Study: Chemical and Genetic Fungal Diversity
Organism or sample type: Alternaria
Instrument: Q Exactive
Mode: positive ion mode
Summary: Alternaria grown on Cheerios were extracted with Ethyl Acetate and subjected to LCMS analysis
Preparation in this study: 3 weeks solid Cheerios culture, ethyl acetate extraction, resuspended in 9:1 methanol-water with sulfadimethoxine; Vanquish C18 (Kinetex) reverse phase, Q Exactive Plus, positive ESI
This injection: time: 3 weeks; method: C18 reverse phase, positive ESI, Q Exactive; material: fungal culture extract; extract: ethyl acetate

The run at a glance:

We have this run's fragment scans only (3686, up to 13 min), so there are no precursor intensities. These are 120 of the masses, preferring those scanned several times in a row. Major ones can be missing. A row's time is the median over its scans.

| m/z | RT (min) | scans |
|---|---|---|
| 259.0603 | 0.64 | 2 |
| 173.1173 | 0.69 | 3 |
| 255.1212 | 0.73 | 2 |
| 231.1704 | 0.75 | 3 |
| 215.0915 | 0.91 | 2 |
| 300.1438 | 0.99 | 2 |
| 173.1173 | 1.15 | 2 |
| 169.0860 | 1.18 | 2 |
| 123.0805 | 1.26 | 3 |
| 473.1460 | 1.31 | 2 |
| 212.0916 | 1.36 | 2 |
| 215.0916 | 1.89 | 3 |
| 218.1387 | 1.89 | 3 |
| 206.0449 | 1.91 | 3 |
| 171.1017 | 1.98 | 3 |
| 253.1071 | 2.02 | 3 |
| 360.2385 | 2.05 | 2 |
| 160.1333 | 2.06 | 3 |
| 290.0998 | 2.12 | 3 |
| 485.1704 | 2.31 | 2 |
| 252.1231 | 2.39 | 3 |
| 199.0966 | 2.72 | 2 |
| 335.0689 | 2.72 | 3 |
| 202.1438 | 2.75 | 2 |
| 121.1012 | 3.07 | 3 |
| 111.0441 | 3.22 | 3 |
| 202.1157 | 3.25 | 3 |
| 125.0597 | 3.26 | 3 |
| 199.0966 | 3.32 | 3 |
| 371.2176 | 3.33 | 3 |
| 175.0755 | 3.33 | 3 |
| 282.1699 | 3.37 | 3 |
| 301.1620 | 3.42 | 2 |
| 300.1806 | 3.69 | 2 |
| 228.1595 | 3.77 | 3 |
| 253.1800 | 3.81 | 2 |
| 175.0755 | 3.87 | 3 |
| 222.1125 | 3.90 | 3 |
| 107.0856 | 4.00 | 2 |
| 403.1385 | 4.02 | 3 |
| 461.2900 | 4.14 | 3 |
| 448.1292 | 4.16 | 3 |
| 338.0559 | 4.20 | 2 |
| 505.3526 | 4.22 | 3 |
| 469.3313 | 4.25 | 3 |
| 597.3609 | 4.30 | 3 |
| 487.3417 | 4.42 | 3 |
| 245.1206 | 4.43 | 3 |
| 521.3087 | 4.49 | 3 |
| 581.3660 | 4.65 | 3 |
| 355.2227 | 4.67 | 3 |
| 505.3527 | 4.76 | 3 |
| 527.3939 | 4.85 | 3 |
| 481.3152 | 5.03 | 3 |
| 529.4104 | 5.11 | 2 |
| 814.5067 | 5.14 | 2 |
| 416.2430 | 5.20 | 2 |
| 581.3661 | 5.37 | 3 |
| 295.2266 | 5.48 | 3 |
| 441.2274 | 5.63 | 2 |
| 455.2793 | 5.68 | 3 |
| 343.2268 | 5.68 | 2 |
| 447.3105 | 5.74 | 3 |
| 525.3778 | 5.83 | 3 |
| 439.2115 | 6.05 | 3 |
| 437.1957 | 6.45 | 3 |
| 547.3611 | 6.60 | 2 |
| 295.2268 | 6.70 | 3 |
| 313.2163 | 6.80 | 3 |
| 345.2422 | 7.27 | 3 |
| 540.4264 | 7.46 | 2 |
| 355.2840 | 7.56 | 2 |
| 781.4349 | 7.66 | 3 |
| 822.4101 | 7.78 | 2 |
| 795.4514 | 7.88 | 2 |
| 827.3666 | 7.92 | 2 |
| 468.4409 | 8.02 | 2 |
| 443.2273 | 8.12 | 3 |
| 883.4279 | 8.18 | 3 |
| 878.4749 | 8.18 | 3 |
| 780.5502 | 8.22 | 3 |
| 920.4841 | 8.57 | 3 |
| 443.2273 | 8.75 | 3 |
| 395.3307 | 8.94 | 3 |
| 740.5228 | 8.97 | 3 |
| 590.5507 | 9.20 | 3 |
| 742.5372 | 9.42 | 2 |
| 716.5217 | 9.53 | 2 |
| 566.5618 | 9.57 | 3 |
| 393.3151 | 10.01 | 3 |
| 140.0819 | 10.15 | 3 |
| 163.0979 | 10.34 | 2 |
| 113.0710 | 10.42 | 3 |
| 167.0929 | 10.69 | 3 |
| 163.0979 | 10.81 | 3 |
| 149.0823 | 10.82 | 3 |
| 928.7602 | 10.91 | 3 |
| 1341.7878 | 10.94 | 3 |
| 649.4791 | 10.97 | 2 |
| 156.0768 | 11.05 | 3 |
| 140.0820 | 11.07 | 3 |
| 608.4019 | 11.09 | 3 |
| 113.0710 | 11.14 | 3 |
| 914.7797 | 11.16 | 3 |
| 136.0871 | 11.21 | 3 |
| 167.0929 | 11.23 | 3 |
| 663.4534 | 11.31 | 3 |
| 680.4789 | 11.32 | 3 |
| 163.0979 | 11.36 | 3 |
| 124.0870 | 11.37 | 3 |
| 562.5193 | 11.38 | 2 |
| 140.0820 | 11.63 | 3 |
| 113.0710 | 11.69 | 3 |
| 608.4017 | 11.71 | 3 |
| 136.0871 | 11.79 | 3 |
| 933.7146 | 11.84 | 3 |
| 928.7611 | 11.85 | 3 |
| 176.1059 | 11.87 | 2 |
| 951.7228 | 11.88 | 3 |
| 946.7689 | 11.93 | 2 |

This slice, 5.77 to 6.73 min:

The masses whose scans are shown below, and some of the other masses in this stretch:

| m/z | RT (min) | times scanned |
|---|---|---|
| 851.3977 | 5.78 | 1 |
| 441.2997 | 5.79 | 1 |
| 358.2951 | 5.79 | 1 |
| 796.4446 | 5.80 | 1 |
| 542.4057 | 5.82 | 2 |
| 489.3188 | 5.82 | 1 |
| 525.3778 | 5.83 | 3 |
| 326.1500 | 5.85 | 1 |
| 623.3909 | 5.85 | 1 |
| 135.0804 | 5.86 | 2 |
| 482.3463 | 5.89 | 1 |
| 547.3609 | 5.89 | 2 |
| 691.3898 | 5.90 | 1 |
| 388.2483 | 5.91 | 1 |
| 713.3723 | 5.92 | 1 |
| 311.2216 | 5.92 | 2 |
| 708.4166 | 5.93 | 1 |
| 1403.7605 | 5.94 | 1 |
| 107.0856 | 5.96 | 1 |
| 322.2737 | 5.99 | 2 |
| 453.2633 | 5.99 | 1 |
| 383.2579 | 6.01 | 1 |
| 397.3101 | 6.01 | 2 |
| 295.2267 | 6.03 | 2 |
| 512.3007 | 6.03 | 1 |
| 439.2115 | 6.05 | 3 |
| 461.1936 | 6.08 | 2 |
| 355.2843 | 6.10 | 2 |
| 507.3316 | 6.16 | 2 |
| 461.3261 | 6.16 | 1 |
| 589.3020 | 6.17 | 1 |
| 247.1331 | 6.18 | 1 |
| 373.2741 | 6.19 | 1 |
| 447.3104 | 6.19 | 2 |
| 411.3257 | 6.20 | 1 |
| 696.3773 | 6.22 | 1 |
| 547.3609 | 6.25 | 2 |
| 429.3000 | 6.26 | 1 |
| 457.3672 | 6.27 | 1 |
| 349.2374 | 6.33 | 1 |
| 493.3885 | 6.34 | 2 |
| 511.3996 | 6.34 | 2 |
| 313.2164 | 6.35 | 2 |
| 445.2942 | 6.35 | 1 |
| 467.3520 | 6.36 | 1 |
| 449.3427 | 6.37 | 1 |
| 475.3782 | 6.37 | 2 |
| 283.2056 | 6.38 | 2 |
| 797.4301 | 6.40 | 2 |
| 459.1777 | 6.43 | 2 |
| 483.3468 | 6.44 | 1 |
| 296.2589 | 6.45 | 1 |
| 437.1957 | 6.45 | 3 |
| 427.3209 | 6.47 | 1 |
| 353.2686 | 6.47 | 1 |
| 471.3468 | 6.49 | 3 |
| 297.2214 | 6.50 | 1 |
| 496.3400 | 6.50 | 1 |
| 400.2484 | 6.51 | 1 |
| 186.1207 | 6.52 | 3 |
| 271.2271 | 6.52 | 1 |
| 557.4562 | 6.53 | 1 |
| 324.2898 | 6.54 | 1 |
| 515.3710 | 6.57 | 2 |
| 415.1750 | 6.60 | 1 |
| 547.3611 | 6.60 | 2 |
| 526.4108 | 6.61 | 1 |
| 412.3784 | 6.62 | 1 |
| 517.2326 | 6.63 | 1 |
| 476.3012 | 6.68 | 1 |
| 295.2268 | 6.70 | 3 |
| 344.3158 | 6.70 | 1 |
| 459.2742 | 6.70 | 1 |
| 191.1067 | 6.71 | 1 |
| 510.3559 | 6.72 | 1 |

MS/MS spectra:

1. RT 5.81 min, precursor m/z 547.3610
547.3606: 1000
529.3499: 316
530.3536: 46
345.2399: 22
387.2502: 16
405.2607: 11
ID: Composition C30H52NaO7+; not identified further. (p = 0.99).
Assigned peaks: 345.2399 C20H34NaO3+; 387.2502 C22H36NaO4+ (loss of C8H16O3); 529.3499 C30H50NaO6+ (loss of H2O); 547.3606 C30H52NaO7+ precursor

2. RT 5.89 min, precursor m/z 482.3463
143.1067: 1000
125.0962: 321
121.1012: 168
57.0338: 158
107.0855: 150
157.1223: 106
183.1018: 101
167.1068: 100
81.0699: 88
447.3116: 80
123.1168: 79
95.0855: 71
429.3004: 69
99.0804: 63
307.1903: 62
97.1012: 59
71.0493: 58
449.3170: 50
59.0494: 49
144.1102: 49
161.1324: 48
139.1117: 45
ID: Ranked ion formulas (unconfirmed): C27H48NO6+, score 0.40. By mass alone: 167.1068 C10H15O2+, 157.1223 C9H17O2+, 143.1067 C8H15O2+, 125.0962 C8H13O+, 123.1168 C9H15+, 107.0855 C8H11+, 99.0804 C6H11O+, 97.1012 C7H13+, 95.0855 C7H11+, 81.0699 C6H9+, 71.0493 C4H7O+, 57.0338 C3H5O+.

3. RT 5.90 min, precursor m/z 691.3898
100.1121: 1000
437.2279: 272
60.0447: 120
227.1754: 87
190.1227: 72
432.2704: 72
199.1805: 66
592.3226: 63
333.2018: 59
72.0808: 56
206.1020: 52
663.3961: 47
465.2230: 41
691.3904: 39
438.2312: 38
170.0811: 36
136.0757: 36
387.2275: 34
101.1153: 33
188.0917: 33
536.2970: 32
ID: C35H55N4O10+; most likely C35H54N4O10 as [M+H]+. No structure assigned. (p = 0.98).
Assigned peaks: 60.0447 C2H6NO+; 72.0808 C4H10N+; 100.1121 C6H14N+; 190.1227 C12H16NO+; 199.1805 C11H23N2O+; 206.1020 C8H16NO5+; 227.1754 C12H23N2O2+; 333.2018 C15H29N2O6+; 432.2704 C20H38N3O7+; 437.2279 C22H33N2O7+; 465.2230 C23H33N2O8+; 592.3226 C30H46N3O9+ (loss of C5H9NO); 663.3961 C34H55N4O9+ (loss of CO); 691.3904 C35H55N4O10+ precursor

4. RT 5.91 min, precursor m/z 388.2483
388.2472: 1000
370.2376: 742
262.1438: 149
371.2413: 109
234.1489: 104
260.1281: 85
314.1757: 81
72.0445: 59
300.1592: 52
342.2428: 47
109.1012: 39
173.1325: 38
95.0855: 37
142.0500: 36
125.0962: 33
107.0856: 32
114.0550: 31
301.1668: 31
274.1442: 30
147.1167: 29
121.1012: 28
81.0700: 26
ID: C23H34NO4+; most likely C23H33NO4 as [M+H]+. No structure assigned. (p = 0.94).
Assigned peaks: 72.0445 C3H6NO+; 95.0855 C7H11+; 107.0856 C8H11+; 109.1012 C8H13+; 114.0550 C5H8NO2+; 125.0962 C8H13O+; 142.0500 C6H8NO3+; 173.1325 C13H17+; 234.1489 C14H20NO2+ (loss of C9H14O2); 260.1281 C15H18NO3+ (loss of C8H16O); 262.1438 C15H20NO3+ (loss of C8H14O); 274.1442 C16H20NO3+ (loss of C7H14O); 300.1592 C18H22NO3+ (loss of C5H12O); 314.1757 C19H24NO3+ (loss of C4H10O); 342.2428 C22H32NO2+ (loss of CH2O2); 370.2376 C23H32NO3+ (loss of H2O); 388.2472 C23H34NO4+ precursor

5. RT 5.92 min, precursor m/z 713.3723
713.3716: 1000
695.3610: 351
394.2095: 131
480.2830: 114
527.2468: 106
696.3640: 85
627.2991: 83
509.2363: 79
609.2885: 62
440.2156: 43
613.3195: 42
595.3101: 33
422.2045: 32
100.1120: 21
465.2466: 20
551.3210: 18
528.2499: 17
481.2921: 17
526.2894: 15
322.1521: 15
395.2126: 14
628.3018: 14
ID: Appears at about the same time as scan 3, and the two masses fit one molecule, C35H54N4O10, as [M+H]+ there and [M+Na]+ here. The ion is then C35H54N4NaO10+.
Assigned peaks: 100.1120 C6H14N+; 322.1521 C17H21N3NaO2+; 394.2095 C21H29N3NaO3+; 422.2045 C22H29N3NaO4+; 440.2156 C22H31N3NaO5+; 480.2830 C26H39N3NaO4+; 526.2894 C27H41N3NaO6+ (loss of C8H13NO4); 527.2468 C25H36N4NaO7+ (loss of C10H18O3); 551.3210 C29H44N4NaO5+ (loss of C6H10O5); 595.3101 C30H44N4NaO7+ (loss of C5H10O3); 609.2885 C30H42N4NaO8+ (loss of C5H12O2); 613.3195 C30H46N4NaO8+ (loss of C5H8O2); 627.2991 C30H44N4NaO9+ (loss of C5H10O); 695.3610 C35H52N4NaO9+ (loss of H2O); 713.3716 C35H54N4NaO10+ precursor

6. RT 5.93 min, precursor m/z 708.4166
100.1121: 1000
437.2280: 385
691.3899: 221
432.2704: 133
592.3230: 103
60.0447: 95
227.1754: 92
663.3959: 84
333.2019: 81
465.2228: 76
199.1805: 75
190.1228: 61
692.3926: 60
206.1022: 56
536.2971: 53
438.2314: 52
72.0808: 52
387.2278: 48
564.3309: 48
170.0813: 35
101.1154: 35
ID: Comes out with scan 3, and the two masses fit one molecule, C35H54N4O10, as [M+H]+ there and [M+NH4]+ here. So this ion is probably C35H58N5O10+.
Assigned peaks: 60.0447 C2H6NO+; 72.0808 C4H10N+; 100.1121 C6H14N+; 190.1228 C12H16NO+; 199.1805 C11H23N2O+; 206.1022 C8H16NO5+; 227.1754 C12H23N2O2+; 333.2019 C15H29N2O6+; 387.2278 C22H31N2O4+; 432.2704 C20H38N3O7+; 437.2280 C22H33N2O7+; 465.2228 C23H33N2O8+; 536.2971 C27H42N3O8+ (loss of C8H16N2O2); 592.3230 C30H46N3O9+ (loss of C5H12N2O); 663.3959 C34H55N4O9+ (loss of CH3NO); 691.3899 C35H55N4O10+ (loss of NH3)

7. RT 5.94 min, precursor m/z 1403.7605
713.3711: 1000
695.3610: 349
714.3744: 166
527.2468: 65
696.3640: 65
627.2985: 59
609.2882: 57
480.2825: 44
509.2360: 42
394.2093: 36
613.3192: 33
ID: Ion formula probably C70H108N8NaO20+. Another ion of the same compound would help confirm this. Much of the strong signal is not assigned to this ion.

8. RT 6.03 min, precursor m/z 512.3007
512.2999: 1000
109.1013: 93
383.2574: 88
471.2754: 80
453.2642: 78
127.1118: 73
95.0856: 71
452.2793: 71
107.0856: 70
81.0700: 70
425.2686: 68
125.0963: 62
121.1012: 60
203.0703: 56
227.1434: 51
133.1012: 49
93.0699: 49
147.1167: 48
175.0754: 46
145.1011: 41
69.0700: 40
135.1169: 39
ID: Ion formula probably C30H42NO6+. (p = 0.76).
Assigned peaks: 69.0700 C5H9+; 81.0700 C6H9+; 93.0699 C7H9+; 95.0856 C7H11+; 107.0856 C8H11+; 109.1013 C8H13+; 125.0963 C8H13O+; 127.1118 C8H15O+; 133.1012 C10H13+; 135.1169 C10H15+; 145.1011 C11H13+; 147.1167 C11H15+; 175.0754 C11H11O2+; 203.0703 C12H11O3+; 227.1434 C16H19O+; 383.2574 C25H35O3+ (loss of C5H7NO3); 425.2686 C27H37O4+ (loss of C3H5NO2); 452.2793 C28H38NO4+ (loss of C2H4O2); 453.2642 C28H37O5+ (loss of C2H5NO); 471.2754 C28H39O6+ (loss of C2H3N); 512.2999 C30H42NO6+ precursor

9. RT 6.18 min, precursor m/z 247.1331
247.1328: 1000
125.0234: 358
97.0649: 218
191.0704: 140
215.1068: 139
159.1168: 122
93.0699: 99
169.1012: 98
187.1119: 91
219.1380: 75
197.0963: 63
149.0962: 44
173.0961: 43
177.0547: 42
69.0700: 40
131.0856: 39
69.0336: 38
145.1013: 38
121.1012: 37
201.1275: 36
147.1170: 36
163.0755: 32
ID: Composition C15H19O3+; not identified further. (p = 1.00).
Assigned peaks: 69.0336 C4H5O+ (loss of C11H14O2); 69.0700 C5H9+ (loss of C10H10O3); 93.0699 C7H9+ (loss of C8H10O3); 97.0649 C6H9O+ (loss of C9H10O2); 125.0234 C6H5O3+ (loss of C9H14); 131.0856 C10H11+ (loss of C5H8O3); 145.1013 C11H13+ (loss of C4H6O3); 147.1170 C11H15+ (loss of C4H4O3); 149.0962 C10H13O+ (loss of C5H6O2); 159.1168 C12H15+ (loss of C3H4O3); 163.0755 C10H11O2+ (loss of C5H8O); 169.1012 C13H13+ (loss of C2H6O3); 173.0961 C12H13O+ (loss of C3H6O2); 177.0547 C10H9O3+ (loss of C5H10); 187.1119 C13H15O+ (loss of C2H4O2); 191.0704 C11H11O3+ (loss of C4H8); 197.0963 C14H13O+; 201.1275 C14H17O+ (loss of CH2O2); 215.1068 C14H15O2+ (loss of CH4O); 219.1380 C14H19O2+ (loss of CO); 247.1328 C15H19O3+ precursor

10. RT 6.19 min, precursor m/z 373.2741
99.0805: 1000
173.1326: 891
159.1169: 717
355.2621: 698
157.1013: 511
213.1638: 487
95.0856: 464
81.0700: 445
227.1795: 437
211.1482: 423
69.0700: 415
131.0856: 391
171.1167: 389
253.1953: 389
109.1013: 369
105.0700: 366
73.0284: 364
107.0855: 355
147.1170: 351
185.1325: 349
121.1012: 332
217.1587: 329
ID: Composition C24H37O3+; not identified further. (p = 1.00).
Assigned peaks: 69.0700 C5H9+; 73.0284 C3H5O2+; 81.0700 C6H9+; 95.0856 C7H11+; 99.0805 C6H11O+; 105.0700 C8H9+; 107.0855 C8H11+; 109.1013 C8H13+; 131.0856 C10H11+; 147.1170 C11H15+; 157.1013 C12H13+; 159.1169 C12H15+; 171.1167 C13H15+; 173.1326 C13H17+; 185.1325 C14H17+ (loss of C10H20O3); 211.1482 C16H19+ (loss of C8H18O3); 213.1638 C16H21+ (loss of C8H16O3); 217.1587 C15H21O+ (loss of C9H16O2); 227.1795 C17H23+ (loss of C7H14O3); 253.1953 C19H25+ (loss of C5H12O3)

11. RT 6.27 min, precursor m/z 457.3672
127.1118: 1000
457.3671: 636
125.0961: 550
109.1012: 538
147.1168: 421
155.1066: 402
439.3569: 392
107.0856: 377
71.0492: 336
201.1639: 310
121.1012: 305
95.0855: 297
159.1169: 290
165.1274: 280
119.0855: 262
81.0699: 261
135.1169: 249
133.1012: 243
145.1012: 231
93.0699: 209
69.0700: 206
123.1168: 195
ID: Composition C30H49O3+; not identified further. (p = 1.00).
Assigned peaks: 69.0700 C5H9+; 71.0492 C4H7O+; 81.0699 C6H9+; 93.0699 C7H9+; 95.0855 C7H11+; 107.0856 C8H11+; 109.1012 C8H13+; 119.0855 C9H11+; 123.1168 C9H15+; 125.0961 C8H13O+; 127.1118 C8H15O+; 133.1012 C10H13+; 135.1169 C10H15+; 145.1012 C11H13+; 147.1168 C11H15+; 155.1066 C9H15O2+; 159.1169 C12H15+; 165.1274 C11H17O+; 201.1639 C15H21+; 439.3569 C30H47O2+ (loss of H2O); 457.3671 C30H49O3+ precursor

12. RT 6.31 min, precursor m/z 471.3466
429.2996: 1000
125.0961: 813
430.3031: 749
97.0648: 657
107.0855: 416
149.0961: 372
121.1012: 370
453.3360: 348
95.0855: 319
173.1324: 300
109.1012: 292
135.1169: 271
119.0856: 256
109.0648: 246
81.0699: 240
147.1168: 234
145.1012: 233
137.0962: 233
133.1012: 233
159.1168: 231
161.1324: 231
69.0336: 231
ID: C30H47O4+; most likely C30H46O4 as [M+H]+. No structure assigned. (p = 0.82).
Assigned peaks: 69.0336 C4H5O+; 81.0699 C6H9+; 95.0855 C7H11+; 97.0648 C6H9O+; 107.0855 C8H11+; 109.0648 C7H9O+; 109.1012 C8H13+; 119.0856 C9H11+; 125.0961 C8H13O+; 133.1012 C10H13+; 135.1169 C10H15+; 137.0962 C9H13O+; 145.1012 C11H13+; 147.1168 C11H15+; 149.0961 C10H13O+; 159.1168 C12H15+; 161.1324 C12H17+; 173.1324 C13H17+; 429.2996 C27H41O4+ (loss of C3H6); 453.3360 C30H45O3+ (loss of H2O)

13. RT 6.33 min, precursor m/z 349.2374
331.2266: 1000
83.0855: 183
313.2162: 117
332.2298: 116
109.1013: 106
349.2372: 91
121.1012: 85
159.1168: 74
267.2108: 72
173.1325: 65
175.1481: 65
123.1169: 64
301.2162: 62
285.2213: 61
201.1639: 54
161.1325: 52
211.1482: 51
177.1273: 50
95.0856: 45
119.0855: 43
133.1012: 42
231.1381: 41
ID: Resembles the [M+H-H2O]+ spectrum of aphidicolin (CC1(CO)C(O)CCC2(C)C1CCC1CC3CC12CCC3(O)CO, m/z 321.2424); the precursor differs by +CO. 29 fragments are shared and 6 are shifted. That gives C21H33O4+. Treat the relationship as a lead only.
Assigned peaks: 95.0856 C7H11+; 109.1013 C8H13+; 119.0855 C9H11+; 123.1169 C9H15+; 133.1012 C10H13+; 159.1168 C12H15+ (loss of C9H18O4); 161.1325 C12H17+ (loss of C9H16O4); 173.1325 C13H17+ (loss of C8H16O4); 175.1481 C13H19+ (loss of C8H14O4); 177.1273 C12H17O+ (loss of C9H16O3); 201.1639 C15H21+ (loss of C6H12O4); 231.1381 C15H19O2+ (loss of C6H14O2); 267.2108 C20H27+; 285.2213 C20H29O+ (loss of CH2O2 + H2O); 301.2162 C20H29O2+ (loss of CH4O2); 313.2162 C21H29O2+ (loss of 2 H2O); 331.2266 C21H31O3+ (loss of H2O); 349.2372 C21H33O4+ precursor

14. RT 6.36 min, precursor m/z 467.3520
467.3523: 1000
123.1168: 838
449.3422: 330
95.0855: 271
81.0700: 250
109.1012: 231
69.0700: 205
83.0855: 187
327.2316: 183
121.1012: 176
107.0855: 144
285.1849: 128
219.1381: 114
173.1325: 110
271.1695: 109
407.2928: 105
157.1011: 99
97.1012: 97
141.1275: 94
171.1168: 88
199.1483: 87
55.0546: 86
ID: Composition C31H47O3+; not identified further. (p = 1.00).
Assigned peaks: 55.0546 C4H7+; 69.0700 C5H9+; 81.0700 C6H9+; 83.0855 C6H11+; 95.0855 C7H11+; 97.1012 C7H13+; 107.0855 C8H11+; 109.1012 C8H13+; 123.1168 C9H15+; 141.1275 C9H17O+; 157.1011 C12H13+; 171.1168 C13H15+; 173.1325 C13H17+; 199.1483 C15H19+; 219.1381 C14H19O2+; 271.1695 C18H23O2+ (loss of C13H24O); 285.1849 C19H25O2+ (loss of C12H22O); 327.2316 C22H31O2+ (loss of C9H16O); 449.3422 C31H45O2+ (loss of H2O); 467.3523 C31H47O3+ precursor

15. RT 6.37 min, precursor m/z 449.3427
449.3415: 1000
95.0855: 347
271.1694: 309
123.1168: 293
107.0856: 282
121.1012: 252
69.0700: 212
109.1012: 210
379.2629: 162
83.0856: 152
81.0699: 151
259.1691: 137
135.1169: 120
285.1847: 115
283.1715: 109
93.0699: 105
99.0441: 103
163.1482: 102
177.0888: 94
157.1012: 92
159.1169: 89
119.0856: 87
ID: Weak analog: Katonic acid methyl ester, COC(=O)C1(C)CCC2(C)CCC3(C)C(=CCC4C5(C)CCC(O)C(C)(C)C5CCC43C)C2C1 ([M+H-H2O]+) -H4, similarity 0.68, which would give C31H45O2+. Ranked ion formulas (unconfirmed): C31H45O2+, score 0.26. By mass alone: 163.1482 C12H19+, 159.1169 C12H15+, 157.1012 C12H13+, 135.1169 C10H15+, 123.1168 C9H15+, 119.0856 C9H11+, 109.1012 C8H13+, 107.0856 C8H11+, 99.0441 C5H7O2+, 95.0855 C7H11+, 93.0699 C7H9+, 83.0856 C6H11+, 81.0699 C6H9+, 69.0700 C5H9+.

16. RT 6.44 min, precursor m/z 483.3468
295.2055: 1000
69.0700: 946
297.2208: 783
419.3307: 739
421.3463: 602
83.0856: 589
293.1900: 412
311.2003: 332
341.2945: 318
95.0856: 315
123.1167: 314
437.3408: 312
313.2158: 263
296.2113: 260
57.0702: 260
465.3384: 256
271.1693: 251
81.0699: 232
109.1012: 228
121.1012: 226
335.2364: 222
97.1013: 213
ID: Composition C31H47O4+; not identified further. (p = 0.99).
Assigned peaks: 57.0702 C4H9+; 69.0700 C5H9+; 81.0699 C6H9+; 83.0856 C6H11+; 95.0856 C7H11+; 97.1013 C7H13+; 109.1012 C8H13+; 123.1167 C9H15+; 271.1693 C18H23O2+; 293.1900 C21H25O+ (loss of C10H22O3); 295.2055 C21H27O+ (loss of C10H20O3); 297.2208 C21H29O+ (loss of C10H18O3); 311.2003 C21H27O2+ (loss of C10H20O2); 313.2158 C21H29O2+ (loss of C10H18O2); 335.2364 C24H31O+ (loss of C7H16O3); 419.3307 C30H43O+ (loss of CH2O2 + H2O); 421.3463 C30H45O+ (loss of CH2O3); 437.3408 C30H45O2+ (loss of CH2O2)

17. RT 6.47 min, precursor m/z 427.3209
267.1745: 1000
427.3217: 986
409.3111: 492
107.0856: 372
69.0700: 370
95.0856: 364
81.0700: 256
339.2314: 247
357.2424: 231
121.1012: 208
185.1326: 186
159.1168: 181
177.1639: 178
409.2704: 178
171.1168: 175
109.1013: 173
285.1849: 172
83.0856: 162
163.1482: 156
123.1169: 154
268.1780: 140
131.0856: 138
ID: Composition C28H43O3+; not identified further. (p = 1.00).
Assigned peaks: 69.0700 C5H9+; 81.0700 C6H9+; 83.0856 C6H11+; 95.0856 C7H11+; 107.0856 C8H11+; 109.1013 C8H13+; 123.1169 C9H15+; 131.0856 C10H11+; 159.1168 C12H15+; 163.1482 C12H19+; 171.1168 C13H15+; 177.1639 C13H21+; 185.1326 C14H17+; 267.1745 C19H23O+ (loss of C9H20O2); 285.1849 C19H25O2+ (loss of C9H18O); 339.2314 C23H31O2+ (loss of C5H12O); 357.2424 C23H33O3+ (loss of C5H10); 409.3111 C28H41O2+ (loss of H2O); 427.3217 C28H43O3+ precursor

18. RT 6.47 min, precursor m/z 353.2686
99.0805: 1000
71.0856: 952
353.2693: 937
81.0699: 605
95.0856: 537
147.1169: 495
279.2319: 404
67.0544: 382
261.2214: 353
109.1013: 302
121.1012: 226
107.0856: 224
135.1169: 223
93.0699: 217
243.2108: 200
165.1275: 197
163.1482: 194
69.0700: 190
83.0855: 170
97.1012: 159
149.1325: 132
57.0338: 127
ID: Composition C21H37O4+; not identified further. (p = 1.00).
Assigned peaks: 57.0338 C3H5O+; 67.0544 C5H7+; 69.0700 C5H9+; 71.0856 C5H11+; 81.0699 C6H9+; 83.0855 C6H11+; 93.0699 C7H9+; 95.0856 C7H11+; 97.1012 C7H13+; 99.0805 C6H11O+; 107.0856 C8H11+; 109.1013 C8H13+; 135.1169 C10H15+; 147.1169 C11H15+; 149.1325 C11H17+; 163.1482 C12H19+ (loss of C9H18O4); 165.1275 C11H17O+ (loss of C10H20O3); 243.2108 C18H27+; 261.2214 C18H29O+ (loss of C3H8O3); 279.2319 C18H31O2+ (loss of C3H6O2); 353.2693 C21H37O4+ precursor

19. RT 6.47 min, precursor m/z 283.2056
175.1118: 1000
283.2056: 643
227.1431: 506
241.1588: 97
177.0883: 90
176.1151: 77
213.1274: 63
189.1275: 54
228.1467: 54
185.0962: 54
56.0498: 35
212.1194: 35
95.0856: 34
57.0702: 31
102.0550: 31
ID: Composition C20H27O+; not identified further. (p = 1.00).
Assigned peaks: 175.1118 C12H15O+ (loss of C8H12); 185.0962 C13H13O+ (loss of C7H14); 189.1275 C13H17O+ (loss of C7H10); 213.1274 C15H17O+ (loss of C5H10); 227.1431 C16H19O+ (loss of C4H8); 241.1588 C17H21O+ (loss of C3H6); 283.2056 C20H27O+ precursor

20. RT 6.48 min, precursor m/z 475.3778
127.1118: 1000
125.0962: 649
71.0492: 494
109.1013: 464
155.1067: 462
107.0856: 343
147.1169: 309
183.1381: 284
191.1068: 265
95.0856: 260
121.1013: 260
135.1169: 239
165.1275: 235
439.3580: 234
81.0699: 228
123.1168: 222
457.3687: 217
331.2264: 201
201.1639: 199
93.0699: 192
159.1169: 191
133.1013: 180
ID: Composition C30H51O4+; not identified further. (p = 1.00).
Assigned peaks: 71.0492 C4H7O+; 81.0699 C6H9+; 93.0699 C7H9+; 95.0856 C7H11+; 107.0856 C8H11+; 109.1013 C8H13+; 123.1168 C9H15+; 125.0962 C8H13O+; 127.1118 C8H15O+; 133.1013 C10H13+; 135.1169 C10H15+; 147.1169 C11H15+; 155.1067 C9H15O2+; 159.1169 C12H15+; 165.1275 C11H17O+; 183.1381 C11H19O2+; 191.1068 C12H15O2+; 201.1639 C15H21+; 331.2264 C21H31O3+ (loss of C9H20O); 439.3580 C30H47O2+ (loss of 2 H2O); 457.3687 C30H49O3+ (loss of H2O)

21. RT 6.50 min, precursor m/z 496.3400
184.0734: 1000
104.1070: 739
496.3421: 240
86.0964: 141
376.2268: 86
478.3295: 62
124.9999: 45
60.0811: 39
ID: Level 3: LPC 16:0 | C24H50NO7P | [M+H]+. The spectrum gives chain length, not branching or attachment site.
Assigned peaks: 86.0964 C5H12N+; 104.1070 C5H14NO+; 124.9999 C2H6O4P+; 184.0734 C5H15NO4P+; 478.3295 C24H49NO6P+ (loss of H2O); 496.3421 C24H51NO7P+ precursor

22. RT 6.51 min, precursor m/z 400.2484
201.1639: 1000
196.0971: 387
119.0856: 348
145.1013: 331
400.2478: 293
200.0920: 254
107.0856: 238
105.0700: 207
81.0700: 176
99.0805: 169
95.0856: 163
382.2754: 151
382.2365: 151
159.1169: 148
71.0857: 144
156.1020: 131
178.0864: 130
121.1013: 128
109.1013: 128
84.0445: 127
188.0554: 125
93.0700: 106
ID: [M+H]+ of C24H33NO4. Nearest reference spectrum Altersetin, CC=CC=CC1C=CC2CC(C)CCC2C1(C)C(O)=C1C(=O)C(C(C)O)N=C1O; the fit is partial, so an isomer is as likely. The isomer CC=CC=CC1C=CC2CC(C)CCC2C1(C)C(=O)c1c(O)[nH]c(C(C)O)c1O fits about as well.
Assigned peaks: 81.0700 C6H9+; 84.0445 C4H6NO+; 93.0700 C7H9+; 95.0856 C7H11+; 105.0700 C8H9+; 107.0856 C8H11+; 109.1013 C8H13+; 119.0856 C9H11+; 145.1013 C11H13+; 159.1169 C12H15+; 178.0864 C10H12NO2+; 196.0971 C10H14NO3+; 201.1639 C15H21+ (loss of C9H13NO4); 400.2478 C24H34NO4+ precursor

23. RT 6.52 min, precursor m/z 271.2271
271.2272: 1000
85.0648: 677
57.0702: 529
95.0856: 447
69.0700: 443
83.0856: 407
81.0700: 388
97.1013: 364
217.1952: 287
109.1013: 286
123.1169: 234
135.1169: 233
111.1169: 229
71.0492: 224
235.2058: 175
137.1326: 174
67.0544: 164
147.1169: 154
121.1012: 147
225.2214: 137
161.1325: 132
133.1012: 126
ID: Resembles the [M+H]+ spectrum of FA 16:1 (m/z 255.2319); the precursor differs by +O. (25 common, 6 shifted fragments) So [M+H]+ of C16H30O3. The scaffold is a hypothesis.
Assigned peaks: 57.0702 C4H9+; 67.0544 C5H7+; 69.0700 C5H9+; 71.0492 C4H7O+; 81.0700 C6H9+ (loss of C10H22O3); 83.0856 C6H11+ (loss of C10H20O3); 85.0648 C5H9O+ (loss of C11H22O2); 95.0856 C7H11+ (loss of C9H20O3); 97.1013 C7H13+ (loss of C9H18O3); 109.1013 C8H13+ (loss of C8H18O3); 111.1169 C8H15+ (loss of C8H16O3); 123.1169 C9H15+ (loss of C7H16O3); 135.1169 C10H15+; 137.1326 C10H17+ (loss of C6H14O3); 235.2058 C16H27O+ (loss of 2 H2O); 271.2272 C16H31O3+ precursor

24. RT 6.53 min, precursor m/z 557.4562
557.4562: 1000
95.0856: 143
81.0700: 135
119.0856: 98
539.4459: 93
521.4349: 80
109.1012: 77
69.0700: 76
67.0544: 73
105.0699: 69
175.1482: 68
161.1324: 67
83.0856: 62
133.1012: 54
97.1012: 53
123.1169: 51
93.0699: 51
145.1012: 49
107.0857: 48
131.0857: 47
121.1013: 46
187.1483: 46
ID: Composition C36H61O4+; not identified further. (p = 1.00). Likely class: Fatty Acyls.
Assigned peaks: 67.0544 C5H7+; 69.0700 C5H9+; 81.0700 C6H9+; 83.0856 C6H11+; 93.0699 C7H9+; 95.0856 C7H11+; 97.1012 C7H13+; 105.0699 C8H9+; 107.0857 C8H11+; 109.1012 C8H13+; 119.0856 C9H11+; 123.1169 C9H15+; 131.0857 C10H11+; 133.1012 C10H13+; 145.1012 C11H13+; 161.1324 C12H17+; 175.1482 C13H19+; 187.1483 C14H19+; 521.4349 C36H57O2+ (loss of 2 H2O); 539.4459 C36H59O3+ (loss of H2O); 557.4562 C36H61O4+ precursor

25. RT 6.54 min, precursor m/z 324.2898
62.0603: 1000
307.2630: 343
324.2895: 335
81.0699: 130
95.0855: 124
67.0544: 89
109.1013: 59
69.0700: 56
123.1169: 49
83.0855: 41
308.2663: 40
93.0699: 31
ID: Composition C20H38NO2+; not identified further. (p = 1.00). Likely class: Organonitrogen compounds.
Assigned peaks: 62.0603 C2H8NO+; 67.0544 C5H7+; 69.0700 C5H9+; 81.0699 C6H9+; 83.0855 C6H11+; 95.0855 C7H11+; 109.1013 C8H13+; 123.1169 C9H15+; 307.2630 C20H35O2+ (loss of NH3); 324.2895 C20H38NO2+ precursor

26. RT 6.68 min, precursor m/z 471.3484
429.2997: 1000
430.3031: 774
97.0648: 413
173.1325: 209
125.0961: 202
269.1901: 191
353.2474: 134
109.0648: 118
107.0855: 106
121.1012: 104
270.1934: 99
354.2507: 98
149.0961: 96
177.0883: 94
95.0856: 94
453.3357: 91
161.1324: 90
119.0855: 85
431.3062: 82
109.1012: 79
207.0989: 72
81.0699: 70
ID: Ion formula probably C30H47O4+. A better scan would help confirm this. (p = 0.77).
Assigned peaks: 81.0699 C6H9+; 95.0856 C7H11+; 97.0648 C6H9O+; 107.0855 C8H11+; 109.0648 C7H9O+; 109.1012 C8H13+; 119.0855 C9H11+; 125.0961 C8H13O+; 149.0961 C10H13O+; 161.1324 C12H17+; 173.1325 C13H17+; 269.1901 C19H25O+; 353.2474 C24H33O2+ (loss of C6H14O2); 429.2997 C27H41O4+ (loss of C3H6); 453.3357 C30H45O3+ (loss of H2O)

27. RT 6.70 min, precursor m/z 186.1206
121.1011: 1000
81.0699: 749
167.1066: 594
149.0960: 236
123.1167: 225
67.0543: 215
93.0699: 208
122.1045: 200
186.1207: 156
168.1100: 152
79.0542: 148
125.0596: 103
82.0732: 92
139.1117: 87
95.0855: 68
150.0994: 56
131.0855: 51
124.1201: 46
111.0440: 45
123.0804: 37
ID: C10H17O3+; most likely C10H16O3 as [M+H]+. No structure assigned. The selected precursor is its M+1 isotope peak. (p = 0.88)

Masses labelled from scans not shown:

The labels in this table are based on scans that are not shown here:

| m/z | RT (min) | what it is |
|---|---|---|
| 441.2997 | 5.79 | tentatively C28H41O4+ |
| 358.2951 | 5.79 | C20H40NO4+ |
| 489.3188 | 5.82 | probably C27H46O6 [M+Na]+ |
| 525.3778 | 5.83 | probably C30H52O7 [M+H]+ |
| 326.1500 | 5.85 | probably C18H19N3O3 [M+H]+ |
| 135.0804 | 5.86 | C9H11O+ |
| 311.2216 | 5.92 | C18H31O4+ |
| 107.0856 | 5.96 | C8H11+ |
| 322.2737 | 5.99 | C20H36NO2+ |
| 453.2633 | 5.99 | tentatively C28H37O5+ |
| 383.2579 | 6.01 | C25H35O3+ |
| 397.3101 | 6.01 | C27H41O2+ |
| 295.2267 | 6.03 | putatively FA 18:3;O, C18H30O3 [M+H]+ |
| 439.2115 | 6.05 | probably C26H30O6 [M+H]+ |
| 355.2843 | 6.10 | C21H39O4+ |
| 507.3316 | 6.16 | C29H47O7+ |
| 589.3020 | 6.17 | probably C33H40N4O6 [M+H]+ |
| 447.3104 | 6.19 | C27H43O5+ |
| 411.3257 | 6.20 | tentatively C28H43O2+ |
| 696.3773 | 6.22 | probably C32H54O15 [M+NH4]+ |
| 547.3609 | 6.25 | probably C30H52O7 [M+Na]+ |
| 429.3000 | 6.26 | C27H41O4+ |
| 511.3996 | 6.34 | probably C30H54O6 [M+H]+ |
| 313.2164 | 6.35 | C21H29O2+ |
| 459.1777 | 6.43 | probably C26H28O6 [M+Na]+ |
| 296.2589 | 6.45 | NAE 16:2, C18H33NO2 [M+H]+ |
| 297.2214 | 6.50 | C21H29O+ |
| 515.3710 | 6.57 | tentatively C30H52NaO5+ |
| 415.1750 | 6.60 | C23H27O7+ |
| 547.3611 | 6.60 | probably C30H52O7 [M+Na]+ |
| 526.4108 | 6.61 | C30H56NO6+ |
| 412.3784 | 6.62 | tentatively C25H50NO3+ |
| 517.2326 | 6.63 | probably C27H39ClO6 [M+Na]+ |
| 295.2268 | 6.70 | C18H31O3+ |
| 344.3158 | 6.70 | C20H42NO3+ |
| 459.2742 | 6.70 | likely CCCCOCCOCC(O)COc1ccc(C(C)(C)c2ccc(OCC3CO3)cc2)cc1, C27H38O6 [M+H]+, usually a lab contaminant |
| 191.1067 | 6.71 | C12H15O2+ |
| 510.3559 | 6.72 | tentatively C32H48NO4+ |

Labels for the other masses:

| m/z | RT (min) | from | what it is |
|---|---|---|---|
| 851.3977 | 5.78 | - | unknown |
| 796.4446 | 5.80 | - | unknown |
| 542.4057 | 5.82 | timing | probably [M+NH4]+ of the molecule that gives 525.3778 (C30H52O7) |
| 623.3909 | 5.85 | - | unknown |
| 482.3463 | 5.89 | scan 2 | unknown |
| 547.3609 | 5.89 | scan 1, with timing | probably [M+Na]+ of the molecule that gives 525.3778 (C30H52O7) |
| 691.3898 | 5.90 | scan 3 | probably C35H54N4O10 [M+H]+ |
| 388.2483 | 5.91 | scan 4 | probably C23H33NO4 [M+H]+ |
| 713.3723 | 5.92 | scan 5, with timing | probably [M+Na]+ of the molecule that gives 691.3898 (C35H54N4O10) |
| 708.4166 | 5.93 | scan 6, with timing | probably [M+NH4]+ of the molecule that gives 691.3898 (C35H54N4O10) |
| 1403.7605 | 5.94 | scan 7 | tentatively C70H108N8NaO20+ (the spectrum may be mixed) |
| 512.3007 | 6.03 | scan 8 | tentatively C30H42NO6+ |
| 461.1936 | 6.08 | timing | probably [M+Na]+ of the molecule that gives 439.2115 (C26H30O6) |
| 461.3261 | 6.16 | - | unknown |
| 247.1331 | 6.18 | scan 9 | C15H19O3+ |
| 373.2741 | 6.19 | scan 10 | C24H37O3+ |
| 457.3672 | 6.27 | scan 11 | C30H49O3+ |
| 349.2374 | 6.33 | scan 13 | C21H33O4+ |
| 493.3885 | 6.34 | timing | probably [M+H-H2O]+ of the molecule that gives 511.3996 (C30H54O6) |
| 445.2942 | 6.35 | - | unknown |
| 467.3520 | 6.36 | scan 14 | C31H47O3+ |
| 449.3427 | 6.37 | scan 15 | unknown |
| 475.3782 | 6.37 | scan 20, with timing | probably [M+H-2H2O]+ of the molecule that gives 511.3996 (C30H54O6) |
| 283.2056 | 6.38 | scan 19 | C20H27O+ |
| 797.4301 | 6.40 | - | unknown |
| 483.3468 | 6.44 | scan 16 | C31H47O4+ |
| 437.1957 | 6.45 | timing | probably [M+H]+ of the molecule that gives 459.1777 (C26H28O6) |
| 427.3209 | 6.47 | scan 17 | C28H43O3+ |
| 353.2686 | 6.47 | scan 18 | C21H37O4+ |
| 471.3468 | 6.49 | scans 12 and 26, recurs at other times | probably C30H46O4 [M+H]+ (perhaps background, or a peak's tail) |
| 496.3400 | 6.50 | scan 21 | LPC 16:0, C24H50NO7P [M+H]+ |
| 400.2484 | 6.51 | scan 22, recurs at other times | tentatively Altersetin or an isomer, C24H33NO4 [M+H]+ (perhaps background, or a peak's tail) |
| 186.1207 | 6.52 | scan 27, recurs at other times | perhaps an isotope peak of C10H17O3+ (perhaps background, or a peak's tail) |
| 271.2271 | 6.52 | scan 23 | probably C16H30O3 [M+H]+ |
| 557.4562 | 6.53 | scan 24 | C36H61O4+ |
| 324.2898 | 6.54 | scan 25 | C20H38NO2+ |
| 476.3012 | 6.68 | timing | probably [M+NH4]+ of the molecule that gives 459.2742 (C27H38O6), usually a lab contaminant |

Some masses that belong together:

- At 5.83 min, 3 masses probably come from one molecule, C30H52O7: 525.3778 [M+H]+, 547.3609 [M+Na]+ and 542.4057 [M+NH4]+.
- At 5.90 min, 3 masses probably come from one molecule, C35H54N4O10: 691.3898 [M+H]+, 713.3723 [M+Na]+ and 708.4166 [M+NH4]+.
- At 6.05 min, 2 masses probably come from one molecule, C26H30O6: 439.2115 [M+H]+ and 461.1936 [M+Na]+.
- At 6.34 min, 3 masses probably come from one molecule, C30H54O6: 511.3996 [M+H]+, 493.3885 [M+H-H2O]+ and 475.3782 [M+H-2H2O]+.
- At 6.43 min, 2 masses probably come from one molecule, C26H28O6: 459.1777 [M+Na]+ and 437.1957 [M+H]+.
- At 6.70 min, 2 masses probably come from one molecule, likely CCCCOCCOCC(O)COc1ccc(C(C)(C)c2ccc(OCC3CO3)cc2)cc1 (C27H38O6), usually a lab contaminant: 459.2742 [M+H]+ and 476.3012 [M+NH4]+.